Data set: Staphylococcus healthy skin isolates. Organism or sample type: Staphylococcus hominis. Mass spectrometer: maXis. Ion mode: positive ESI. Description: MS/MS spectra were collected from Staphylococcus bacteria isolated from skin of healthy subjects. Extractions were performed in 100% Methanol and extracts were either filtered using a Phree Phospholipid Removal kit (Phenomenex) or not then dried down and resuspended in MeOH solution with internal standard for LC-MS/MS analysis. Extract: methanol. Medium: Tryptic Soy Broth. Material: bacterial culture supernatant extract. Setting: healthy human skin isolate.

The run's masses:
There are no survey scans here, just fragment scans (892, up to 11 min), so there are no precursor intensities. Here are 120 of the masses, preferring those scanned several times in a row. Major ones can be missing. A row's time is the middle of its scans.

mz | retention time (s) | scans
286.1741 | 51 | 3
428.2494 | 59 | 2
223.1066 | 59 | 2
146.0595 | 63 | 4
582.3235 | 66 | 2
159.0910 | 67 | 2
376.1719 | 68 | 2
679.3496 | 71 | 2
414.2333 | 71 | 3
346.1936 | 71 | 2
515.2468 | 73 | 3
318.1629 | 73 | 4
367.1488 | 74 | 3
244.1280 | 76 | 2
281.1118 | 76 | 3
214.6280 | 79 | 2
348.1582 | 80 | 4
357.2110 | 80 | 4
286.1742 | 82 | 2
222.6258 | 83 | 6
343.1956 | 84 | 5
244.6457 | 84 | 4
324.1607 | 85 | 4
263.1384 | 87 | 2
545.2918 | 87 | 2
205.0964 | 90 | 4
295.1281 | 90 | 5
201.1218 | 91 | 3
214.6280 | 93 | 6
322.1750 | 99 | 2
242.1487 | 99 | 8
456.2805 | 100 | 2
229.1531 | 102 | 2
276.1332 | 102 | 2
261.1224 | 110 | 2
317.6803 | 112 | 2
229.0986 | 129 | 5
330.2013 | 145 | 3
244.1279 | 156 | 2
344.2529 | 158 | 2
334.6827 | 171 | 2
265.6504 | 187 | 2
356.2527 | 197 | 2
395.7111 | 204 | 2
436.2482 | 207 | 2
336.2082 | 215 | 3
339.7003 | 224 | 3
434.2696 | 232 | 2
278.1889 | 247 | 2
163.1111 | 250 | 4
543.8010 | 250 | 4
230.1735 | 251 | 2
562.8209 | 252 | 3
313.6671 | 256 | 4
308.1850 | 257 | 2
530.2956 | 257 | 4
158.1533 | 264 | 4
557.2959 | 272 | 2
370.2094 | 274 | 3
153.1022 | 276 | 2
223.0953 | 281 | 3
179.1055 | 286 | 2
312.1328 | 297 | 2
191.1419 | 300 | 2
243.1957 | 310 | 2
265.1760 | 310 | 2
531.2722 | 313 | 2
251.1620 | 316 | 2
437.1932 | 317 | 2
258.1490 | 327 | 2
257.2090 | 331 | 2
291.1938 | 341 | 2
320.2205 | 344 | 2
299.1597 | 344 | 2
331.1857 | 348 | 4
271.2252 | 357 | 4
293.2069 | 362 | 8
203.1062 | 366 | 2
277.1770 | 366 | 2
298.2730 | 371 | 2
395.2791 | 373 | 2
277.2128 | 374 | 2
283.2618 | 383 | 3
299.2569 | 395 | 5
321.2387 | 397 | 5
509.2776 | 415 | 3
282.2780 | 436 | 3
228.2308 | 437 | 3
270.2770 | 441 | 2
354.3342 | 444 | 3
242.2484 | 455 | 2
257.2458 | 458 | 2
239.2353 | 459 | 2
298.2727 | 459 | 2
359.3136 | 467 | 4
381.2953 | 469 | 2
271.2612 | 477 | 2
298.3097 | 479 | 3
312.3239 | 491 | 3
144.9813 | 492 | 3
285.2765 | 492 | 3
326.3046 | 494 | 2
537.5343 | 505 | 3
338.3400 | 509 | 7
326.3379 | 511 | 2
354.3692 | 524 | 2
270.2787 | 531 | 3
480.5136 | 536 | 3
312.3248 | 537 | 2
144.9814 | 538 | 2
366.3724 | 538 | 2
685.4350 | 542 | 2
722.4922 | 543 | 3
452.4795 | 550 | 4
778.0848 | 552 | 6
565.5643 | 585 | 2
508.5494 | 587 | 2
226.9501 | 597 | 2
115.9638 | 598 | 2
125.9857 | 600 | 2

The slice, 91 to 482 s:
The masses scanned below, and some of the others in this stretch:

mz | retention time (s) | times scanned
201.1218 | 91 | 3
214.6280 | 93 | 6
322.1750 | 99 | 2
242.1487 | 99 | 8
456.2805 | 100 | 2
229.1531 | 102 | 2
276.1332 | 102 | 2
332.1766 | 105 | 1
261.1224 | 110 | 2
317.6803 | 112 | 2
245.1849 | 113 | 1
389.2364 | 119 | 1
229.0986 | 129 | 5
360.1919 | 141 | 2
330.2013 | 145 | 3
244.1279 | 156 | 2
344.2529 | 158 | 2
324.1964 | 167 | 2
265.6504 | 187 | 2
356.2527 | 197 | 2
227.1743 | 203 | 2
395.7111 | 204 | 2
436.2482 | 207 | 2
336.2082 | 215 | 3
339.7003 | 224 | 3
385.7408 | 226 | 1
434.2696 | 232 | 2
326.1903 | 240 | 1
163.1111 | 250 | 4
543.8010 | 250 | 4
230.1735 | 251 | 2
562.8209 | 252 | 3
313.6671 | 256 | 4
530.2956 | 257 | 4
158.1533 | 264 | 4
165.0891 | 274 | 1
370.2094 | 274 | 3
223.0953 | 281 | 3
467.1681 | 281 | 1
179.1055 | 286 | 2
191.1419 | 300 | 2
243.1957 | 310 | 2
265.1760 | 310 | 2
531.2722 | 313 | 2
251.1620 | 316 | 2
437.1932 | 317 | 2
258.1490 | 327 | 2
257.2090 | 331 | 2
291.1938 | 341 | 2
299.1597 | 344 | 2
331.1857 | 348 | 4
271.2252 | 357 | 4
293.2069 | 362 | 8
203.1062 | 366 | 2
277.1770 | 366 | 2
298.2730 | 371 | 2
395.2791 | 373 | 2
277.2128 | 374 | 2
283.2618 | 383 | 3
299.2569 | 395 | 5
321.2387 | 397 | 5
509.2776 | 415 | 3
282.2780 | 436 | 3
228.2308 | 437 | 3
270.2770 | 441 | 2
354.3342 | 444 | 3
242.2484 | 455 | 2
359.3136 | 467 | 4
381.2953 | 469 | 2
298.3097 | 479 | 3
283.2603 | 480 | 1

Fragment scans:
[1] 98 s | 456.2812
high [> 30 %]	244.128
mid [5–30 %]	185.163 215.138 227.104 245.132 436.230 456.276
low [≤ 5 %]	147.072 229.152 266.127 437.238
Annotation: Likely formula C21H37N5O6 ([M+H]+, ion C21H38N5O6+).
Chance of each structure for C21H37N5O6 [M+H]+: CCC(C)C(N)C(=O)NC(C(=O)N1CCCC1C(=O)NC(CCC(N)=O)C(=O)O)C(C)C (in silico) 0.06; CC(C)CC(N)C(=O)NC(C(=O)N1CCCC1C(=O)NC(CCC(N)=O)C(=O)O)C(C)C (in silico) 0.04; something else 0.90
Peak assignments: 456.276 = C21H38N5O6+ precursor; 244.128 = C10H18N3O4+; 229.152 = C11H21N2O3+; 215.138 = C10H19N2O3+

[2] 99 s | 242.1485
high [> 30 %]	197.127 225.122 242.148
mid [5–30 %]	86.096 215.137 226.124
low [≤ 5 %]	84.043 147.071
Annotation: [M+H]+ of C11H19N3O3; a weak lead is CC(C)CC1NC(=O)C(CCC(N)=O)NC1=O or something close to it. Likely class: Carboxylic acids and derivatives.
Peak assignments: 242.148 = C11H20N3O3+ precursor; 225.122 = C11H17N2O3+ (NH3 lost); 215.137 = C10H19N2O3+ (HCN lost); 197.127 = C10H17N2O2+ (CH3NO lost); 86.096 = C5H12N+ (C6H8N2O3 lost); 84.043 = C4H6NO+ (C7H14N2O2 lost)

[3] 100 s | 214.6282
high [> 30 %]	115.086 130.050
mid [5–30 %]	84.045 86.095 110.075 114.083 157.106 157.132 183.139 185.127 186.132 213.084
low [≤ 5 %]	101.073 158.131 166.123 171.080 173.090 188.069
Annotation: No confident match or formula.

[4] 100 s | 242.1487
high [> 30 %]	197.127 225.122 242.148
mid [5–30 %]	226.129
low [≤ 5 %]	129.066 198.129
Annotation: Likely CC(C)CC1NC(=O)C(CCC(N)=O)NC1=O or a close isomer (C11H19N3O3, [M+H]+). Likely class: Carboxylic acids and derivatives.
Peak assignments: 242.148 = C11H20N3O3+ precursor; 225.122 = C11H17N2O3+ (NH3 lost); 197.127 = C10H17N2O2+ (CH3NO lost)

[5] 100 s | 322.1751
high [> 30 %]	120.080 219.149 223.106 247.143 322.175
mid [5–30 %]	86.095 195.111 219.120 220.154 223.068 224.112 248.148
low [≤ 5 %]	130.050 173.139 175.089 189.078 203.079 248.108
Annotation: Likely Val-Phe-Gly, CC(C)C(N)C(=O)NC(Cc1ccccc1)C(=O)NCC(=O)O or a close isomer (C16H23N3O4, [M+H]+). Likely class: Polypeptides.
Peak assignments: 322.175 = C16H24N3O4+ precursor; 247.143 = C14H19N2O2+ (C2H5NO2 lost); 223.106 = C11H15N2O3+ (C5H9NO lost); 219.149 = C13H19N2O+ (C3H5NO3 lost); 195.111 = C10H15N2O2+ (C6H9NO2 lost); 130.050 = C5H8NO3+ (C11H16N2O lost); 120.080 = C8H10N+; 86.095 = C5H12N+

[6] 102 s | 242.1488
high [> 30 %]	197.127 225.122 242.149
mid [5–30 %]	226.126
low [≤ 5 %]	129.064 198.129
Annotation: Likely CC(C)CC1NC(=O)C(CCC(N)=O)NC1=O or a close isomer (C11H19N3O3, [M+H]+). Likely class: Carboxylic acids and derivatives.
Peak assignments: 242.149 = C11H20N3O3+ precursor; 225.122 = C11H17N2O3+ (NH3 lost); 197.127 = C10H17N2O2+ (CH3NO lost); 129.064 = C5H9N2O2+ (C6H11NO lost)

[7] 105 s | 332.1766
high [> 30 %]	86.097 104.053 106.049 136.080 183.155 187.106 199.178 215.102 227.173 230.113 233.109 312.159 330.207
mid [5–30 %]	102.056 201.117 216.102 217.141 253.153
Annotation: Fragments with one fitting formula: 106.049 C3H8NO3+, 102.056 C4H8NO2+, 86.097 C5H12N+. Possible markers: 86.097 (leucine or isoleucine immonium).

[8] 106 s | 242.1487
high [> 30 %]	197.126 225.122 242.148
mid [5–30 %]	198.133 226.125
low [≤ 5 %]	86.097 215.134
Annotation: Likely formula C11H19N3O3 ([M+H]+, ion C11H20N3O3+). This scan alone may not settle the call.
Peak assignments: 242.148 = C11H20N3O3+ precursor; 225.122 = C11H17N2O3+ (NH3 lost)

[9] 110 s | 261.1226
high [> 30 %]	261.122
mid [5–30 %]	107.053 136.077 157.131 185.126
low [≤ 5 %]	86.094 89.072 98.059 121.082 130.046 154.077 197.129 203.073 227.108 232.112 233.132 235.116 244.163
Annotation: Best ion formula, uncertain: C14H17N2O3+. May be an in-source fragment.

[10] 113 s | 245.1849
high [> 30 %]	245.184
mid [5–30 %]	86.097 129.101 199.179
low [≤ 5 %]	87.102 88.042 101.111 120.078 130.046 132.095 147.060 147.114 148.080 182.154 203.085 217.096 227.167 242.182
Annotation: Likely formula C12H24N2O3 ([M+H]+, ion C12H25N2O3+). Likely class: Carboxylic acids and derivatives.
Chance of each structure for C12H24N2O3 [M+H]+: Leucylleucine, CC(C)CC(N)C(=O)NC(CC(C)C)C(=O)O 0.11; H-Leu-Ile-OH, CCC(C)C(NC(=O)C(N)CC(C)C)C(=O)O 0.05; something else 0.84
Peak assignments: 245.184 = C12H25N2O3+ precursor; 199.179 = C11H23N2O+ (CH2O2 lost); 182.154 = C11H20NO+ (CH5NO2 lost); 147.114 = C6H15N2O2+ (C6H10O lost); 129.101 = C6H13N2O+ (C6H12O2 lost); 86.097 = C5H12N+ (C7H13NO3 lost)

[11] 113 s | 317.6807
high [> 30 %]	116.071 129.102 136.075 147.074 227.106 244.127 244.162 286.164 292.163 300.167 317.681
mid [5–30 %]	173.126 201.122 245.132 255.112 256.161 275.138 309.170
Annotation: Fragments with one fitting formula: 116.071 C5H10NO2+.

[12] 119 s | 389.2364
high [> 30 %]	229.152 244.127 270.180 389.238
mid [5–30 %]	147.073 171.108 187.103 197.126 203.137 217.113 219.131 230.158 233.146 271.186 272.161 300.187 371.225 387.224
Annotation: Likely formula C17H32N4O6 ([M+H]+, ion C17H33N4O6+). This scan alone may not settle the call.
Peak assignments: 389.238 = C17H33N4O6+ precursor; 371.225 = C17H31N4O5+ (H2O lost); 272.161 = C12H22N3O4+ (C5H11NO2 lost); 270.180 = C13H24N3O3+ (C4H9NO3 lost); 244.127 = C10H18N3O4+ (C7H15NO2 lost); 229.152 = C11H21N2O3+ (C6H12N2O3 lost); 219.131 = C9H19N2O4+ (C8H14N2O2 lost); 203.137 = C9H19N2O3+ (C8H14N2O3 lost)

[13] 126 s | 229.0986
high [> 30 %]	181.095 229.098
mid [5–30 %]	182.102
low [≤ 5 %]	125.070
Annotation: [M+H]+ of C10H16N2O2S; a weak lead is cyclo(methionylpropyl), CSCCC1NC(=O)C2CCCN2C1=O or something close to it. Likely class: Carboxylic acids and derivatives.
Peak assignments: 229.098 = C10H17N2O2S+ precursor; 181.095 = C9H13N2O2+ (CH4S lost); 125.070 = C6H9N2O+ (C4H8OS lost)

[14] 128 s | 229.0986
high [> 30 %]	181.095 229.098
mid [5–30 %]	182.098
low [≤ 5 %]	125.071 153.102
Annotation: [M+H]+ of C10H16N2O2S; a weak lead is cyclo(methionylpropyl), CSCCC1NC(=O)C2CCCN2C1=O or something close to it.
Peak assignments: 229.098 = C10H17N2O2S+ precursor; 181.095 = C9H13N2O2+ (CH4S lost); 125.071 = C6H9N2O+ (C4H8OS lost)

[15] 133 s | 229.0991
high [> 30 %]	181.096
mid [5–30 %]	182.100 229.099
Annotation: [M+H]+ of C10H16N2O2S; a weak lead is cyclo(methionylpropyl), CSCCC1NC(=O)C2CCCN2C1=O or something close to it.
Peak assignments: 229.099 = C10H17N2O2S+ precursor; 181.096 = C9H13N2O2+ (CH4S lost)

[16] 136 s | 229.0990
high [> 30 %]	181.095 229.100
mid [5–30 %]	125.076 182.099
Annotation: Likely formula C10H16N2O2S ([M+H]+, ion C10H17N2O2S+). This scan alone may not settle the call.
Chance of each structure for C10H16N2O2S [M+H]+: cyclo(methionylpropyl), CSCCC1NC(=O)C2CCCN2C1=O 0.26; something else 0.74
Peak assignments: 229.100 = C10H17N2O2S+ precursor; 181.095 = C9H13N2O2+ (CH4S lost)

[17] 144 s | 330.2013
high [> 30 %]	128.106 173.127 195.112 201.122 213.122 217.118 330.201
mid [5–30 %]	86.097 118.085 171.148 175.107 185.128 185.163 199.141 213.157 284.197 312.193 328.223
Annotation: Best ion formula, uncertain: C15H28N3O5+.
Peak assignments: 330.201 = C15H28N3O5+ precursor; 312.193 = C15H26N3O4+ (H2O lost); 284.197 = C14H26N3O3+ (CH2O2 lost); 217.118 = C9H17N2O4+ (C6H11NO lost); 213.157 = C11H21N2O2+ (C4H7NO3 lost); 213.122 = C10H17N2O3+ (C5H11NO2 lost); 201.122 = C9H17N2O3+ (C6H11NO2 lost); 195.112 = C10H15N2O2+ (C5H13NO3 lost); 185.163 = C10H21N2O+ (C5H7NO4 lost); 185.128 = C9H17N2O2+ (C6H11NO3 lost); 175.107 = C7H15N2O3+ (C8H13NO2 lost); 173.127 = C8H17N2O2+ (C7H11NO3 lost); 171.148 = C9H19N2O+ (C6H9NO4 lost); 128.106 = C7H14NO+; 118.085 = C5H12NO2+; 86.097 = C5H12N+

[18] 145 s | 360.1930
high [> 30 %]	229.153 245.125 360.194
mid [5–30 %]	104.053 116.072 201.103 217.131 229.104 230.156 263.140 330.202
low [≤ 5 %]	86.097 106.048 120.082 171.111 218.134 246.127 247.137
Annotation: Likely formula C16H29N3O4S ([M+H]+, ion C16H30N3O4S+).
Chance of each structure for C16H29N3O4S [M+H]+: Met-Pro-Ile, CCC(C)C(NC(=O)C1CCCN1C(=O)C(N)CCSC)C(=O)O 0.26; Met-Pro-Leu, CSCCC(N)C(=O)N1CCCC1C(=O)NC(CC(C)C)C(=O)O 0.21; something else 0.53
Peak assignments: 360.194 = C16H30N3O4S+ precursor; 229.153 = C11H21N2O3+ (C5H9NOS lost); 229.104 = C15H17S+; 217.131 = C13H17N2O+; 201.103 = C9H17N2OS+ (C7H13NO3 lost); 116.072 = C5H10NO2+; 104.053 = C4H10NS+; 86.097 = C5H12N+

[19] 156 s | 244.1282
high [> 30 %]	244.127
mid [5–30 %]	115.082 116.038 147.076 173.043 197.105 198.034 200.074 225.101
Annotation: Best ion formula, uncertain: C10H18N3O4+. This scan alone may not settle the call.

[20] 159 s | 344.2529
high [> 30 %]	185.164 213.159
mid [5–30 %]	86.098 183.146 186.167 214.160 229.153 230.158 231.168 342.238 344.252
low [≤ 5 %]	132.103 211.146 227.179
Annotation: [M+H]+ of C17H33N3O4; a weak lead is Ile-Val-Leu, CCC(C)C(N)C(=O)NC(C(=O)NC(CC(C)C)C(=O)O)C(C)C or something close to it.
Peak assignments: 344.252 = C17H34N3O4+ precursor; 231.168 = C11H23N2O3+ (C6H11NO lost); 229.153 = C11H21N2O3+ (C6H13NO lost); 213.159 = C11H21N2O2+ (C6H13NO2 lost); 185.164 = C10H21N2O+ (C7H13NO3 lost); 86.098 = C5H12N+

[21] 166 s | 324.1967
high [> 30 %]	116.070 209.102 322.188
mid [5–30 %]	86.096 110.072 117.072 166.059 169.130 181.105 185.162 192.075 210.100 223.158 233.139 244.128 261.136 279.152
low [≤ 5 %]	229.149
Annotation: Fragments with one fitting formula: 116.070 C5H10NO2+, 86.096 C5H12N+.

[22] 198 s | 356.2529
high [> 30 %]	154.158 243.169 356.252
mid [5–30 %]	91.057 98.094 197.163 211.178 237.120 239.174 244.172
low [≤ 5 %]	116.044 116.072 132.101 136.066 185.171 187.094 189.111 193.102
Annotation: Likely formula C18H33N3O4 ([M+H]+, ion C18H34N3O4+). Likely class: Carboxylic acids and derivatives. This scan alone may not settle the call.
Peak assignments: 356.252 = C18H34N3O4+ precursor; 243.169 = C12H23N2O3+ (C6H11NO lost); 239.174 = C13H23N2O2+ (C5H11NO2 lost); 211.178 = C12H23N2O+ (C6H11NO3 lost); 197.163 = C11H21N2O+ (C7H13NO3 lost); 193.102 = C15H13+; 189.111 = C9H17O4+ (C9H17N3 lost); 154.158 = C10H20N+; 132.101 = C6H14NO2+; 116.072 = C5H10NO2+; 116.044 = C3H6N3O2+

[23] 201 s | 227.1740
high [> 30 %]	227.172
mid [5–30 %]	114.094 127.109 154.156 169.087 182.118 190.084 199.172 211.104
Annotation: Best ion formula, uncertain: C12H23N2O2+. This scan alone may not settle the call.

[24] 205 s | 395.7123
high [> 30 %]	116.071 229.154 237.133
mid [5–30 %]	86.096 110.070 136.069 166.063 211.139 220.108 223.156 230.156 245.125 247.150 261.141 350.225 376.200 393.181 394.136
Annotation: Fragments with one fitting formula: 116.071 C5H10NO2+, 86.096 C5H12N+.

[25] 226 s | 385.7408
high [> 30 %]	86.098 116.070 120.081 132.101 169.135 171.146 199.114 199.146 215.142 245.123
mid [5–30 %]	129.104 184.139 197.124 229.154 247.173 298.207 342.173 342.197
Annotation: Fragments with one fitting formula: 116.070 C5H10NO2+, 86.098 C5H12N+. Possible markers: 86.098 (leucine or isoleucine immonium).

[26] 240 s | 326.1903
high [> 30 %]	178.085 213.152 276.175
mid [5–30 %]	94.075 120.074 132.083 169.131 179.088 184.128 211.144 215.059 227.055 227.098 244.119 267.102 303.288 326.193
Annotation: Formula candidates: C16H28N3O2S+, score 0.16.

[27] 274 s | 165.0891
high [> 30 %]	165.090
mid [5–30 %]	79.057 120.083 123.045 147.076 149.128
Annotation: Best ion formula, uncertain: C10H13O2+.

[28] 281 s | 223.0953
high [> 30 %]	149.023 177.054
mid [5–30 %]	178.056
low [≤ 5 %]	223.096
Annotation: Best structure, with high confidence: Diethyl phthalate, CCOC(=O)c1ccccc1C(=O)OCC (C12H14O4, [M+H]+).
Chance of each structure for C12H14O4 [M+H]+: Diethyl phthalate, CCOC(=O)c1ccccc1C(=O)OCC 0.95; something else 0.05
Peak assignments: 223.096 = C12H15O4+ precursor; 177.054 = C10H9O3+ (C2H6O lost); 149.023 = C8H5O3+ (C4H10O lost)

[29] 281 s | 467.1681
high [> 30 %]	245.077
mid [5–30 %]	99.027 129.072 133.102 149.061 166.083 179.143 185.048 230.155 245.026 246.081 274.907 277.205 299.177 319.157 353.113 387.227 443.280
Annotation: Comes out with scan 28, and the two masses fit one molecule, C12H14O4, as [M+H]+ there and [2M+Na]+ here. Likely Diethyl phthalate, CCOC(=O)c1ccccc1C(=O)OCC (C12H14O4, [2M+Na]+). Another ion of the same compound would help confirm this.
Peak assignments: 245.077 = C12H14NaO4+; 179.143 = C12H19O+; 149.061 = C9H9O2+ (piece *c1ccccc1C(=O)OCC); 133.102 = C10H13+

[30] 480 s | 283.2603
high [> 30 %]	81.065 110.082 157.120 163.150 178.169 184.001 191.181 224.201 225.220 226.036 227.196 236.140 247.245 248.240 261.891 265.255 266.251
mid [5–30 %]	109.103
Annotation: Best ion formula, uncertain: C18H35O2+. This scan alone may not settle the call. Some main peaks are unassigned, so the spectrum may be mixed.

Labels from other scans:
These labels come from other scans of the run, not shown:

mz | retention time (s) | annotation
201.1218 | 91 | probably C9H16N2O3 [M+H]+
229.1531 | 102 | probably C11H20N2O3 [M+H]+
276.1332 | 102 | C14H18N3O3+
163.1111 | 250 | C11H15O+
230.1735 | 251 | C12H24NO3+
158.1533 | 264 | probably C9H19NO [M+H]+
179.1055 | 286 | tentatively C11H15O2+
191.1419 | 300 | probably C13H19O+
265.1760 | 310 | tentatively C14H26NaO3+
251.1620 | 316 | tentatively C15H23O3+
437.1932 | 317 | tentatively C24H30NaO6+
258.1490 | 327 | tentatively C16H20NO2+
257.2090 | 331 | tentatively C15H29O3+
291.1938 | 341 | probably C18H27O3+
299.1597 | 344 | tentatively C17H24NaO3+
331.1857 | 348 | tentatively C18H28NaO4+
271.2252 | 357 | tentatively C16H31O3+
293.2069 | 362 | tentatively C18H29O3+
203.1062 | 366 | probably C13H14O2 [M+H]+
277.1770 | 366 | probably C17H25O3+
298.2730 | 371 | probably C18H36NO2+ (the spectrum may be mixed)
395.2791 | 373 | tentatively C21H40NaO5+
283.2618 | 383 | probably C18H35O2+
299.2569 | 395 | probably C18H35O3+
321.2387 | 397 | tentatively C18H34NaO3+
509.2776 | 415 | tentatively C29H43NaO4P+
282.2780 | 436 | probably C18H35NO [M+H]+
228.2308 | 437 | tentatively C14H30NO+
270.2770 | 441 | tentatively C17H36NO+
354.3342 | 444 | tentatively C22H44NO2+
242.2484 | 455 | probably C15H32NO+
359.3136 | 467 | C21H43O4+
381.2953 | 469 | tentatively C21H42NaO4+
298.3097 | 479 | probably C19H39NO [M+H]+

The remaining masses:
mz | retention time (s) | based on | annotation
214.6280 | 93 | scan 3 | unknown
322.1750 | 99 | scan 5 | likely Val-Phe-Gly or an isomer, C16H23N3O4 [M+H]+
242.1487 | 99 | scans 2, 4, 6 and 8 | likely CC(C)CC1NC(=O)C(CCC(N)=O)NC1=O or an isomer, C11H19N3O3 [M+H]+
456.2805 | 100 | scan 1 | probably C21H37N5O6 [M+H]+
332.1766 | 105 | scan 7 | unknown
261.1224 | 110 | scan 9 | tentatively C14H17N2O3+
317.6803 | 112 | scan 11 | unknown
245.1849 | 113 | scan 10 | probably C12H24N2O3 [M+H]+
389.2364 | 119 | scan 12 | probably C17H32N4O6 [M+H]+
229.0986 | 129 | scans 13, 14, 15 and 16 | tentatively cyclo(methionylpropyl) or an isomer, C10H16N2O2S [M+H]+
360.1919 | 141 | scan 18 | probably C16H29N3O4S [M+H]+
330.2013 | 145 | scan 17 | tentatively C15H28N3O5+
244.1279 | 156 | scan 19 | tentatively C10H18N3O4+
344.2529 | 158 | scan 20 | tentatively Ile-Val-Leu or an isomer, C17H33N3O4 [M+H]+
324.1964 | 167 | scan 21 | unknown
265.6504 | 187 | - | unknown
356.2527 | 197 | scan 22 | probably C18H33N3O4 [M+H]+
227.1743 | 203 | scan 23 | tentatively C12H23N2O2+
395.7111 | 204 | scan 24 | unknown
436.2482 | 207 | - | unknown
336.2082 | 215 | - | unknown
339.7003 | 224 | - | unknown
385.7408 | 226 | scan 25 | unknown
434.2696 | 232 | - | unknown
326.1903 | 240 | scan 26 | unknown
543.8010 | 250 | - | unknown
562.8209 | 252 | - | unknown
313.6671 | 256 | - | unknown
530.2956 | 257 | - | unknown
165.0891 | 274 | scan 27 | tentatively C10H13O2+
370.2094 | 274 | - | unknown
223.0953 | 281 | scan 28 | Diethyl phthalate, C12H14O4 [M+H]+, usually a lab contaminant
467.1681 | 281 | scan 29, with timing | probably [2M+Na]+ of the molecule that gives 223.0953 (Diethyl phthalate), usually a lab contaminant
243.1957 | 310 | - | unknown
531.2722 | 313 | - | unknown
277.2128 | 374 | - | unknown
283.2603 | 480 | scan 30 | tentatively C18H35O2+ (the spectrum may be mixed)

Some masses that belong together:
- At 281 s, 2 masses probably come from one molecule, Diethyl phthalate (C12H14O4), usually a lab contaminant: 223.0953 [M+H]+ and 467.1681 [2M+Na]+.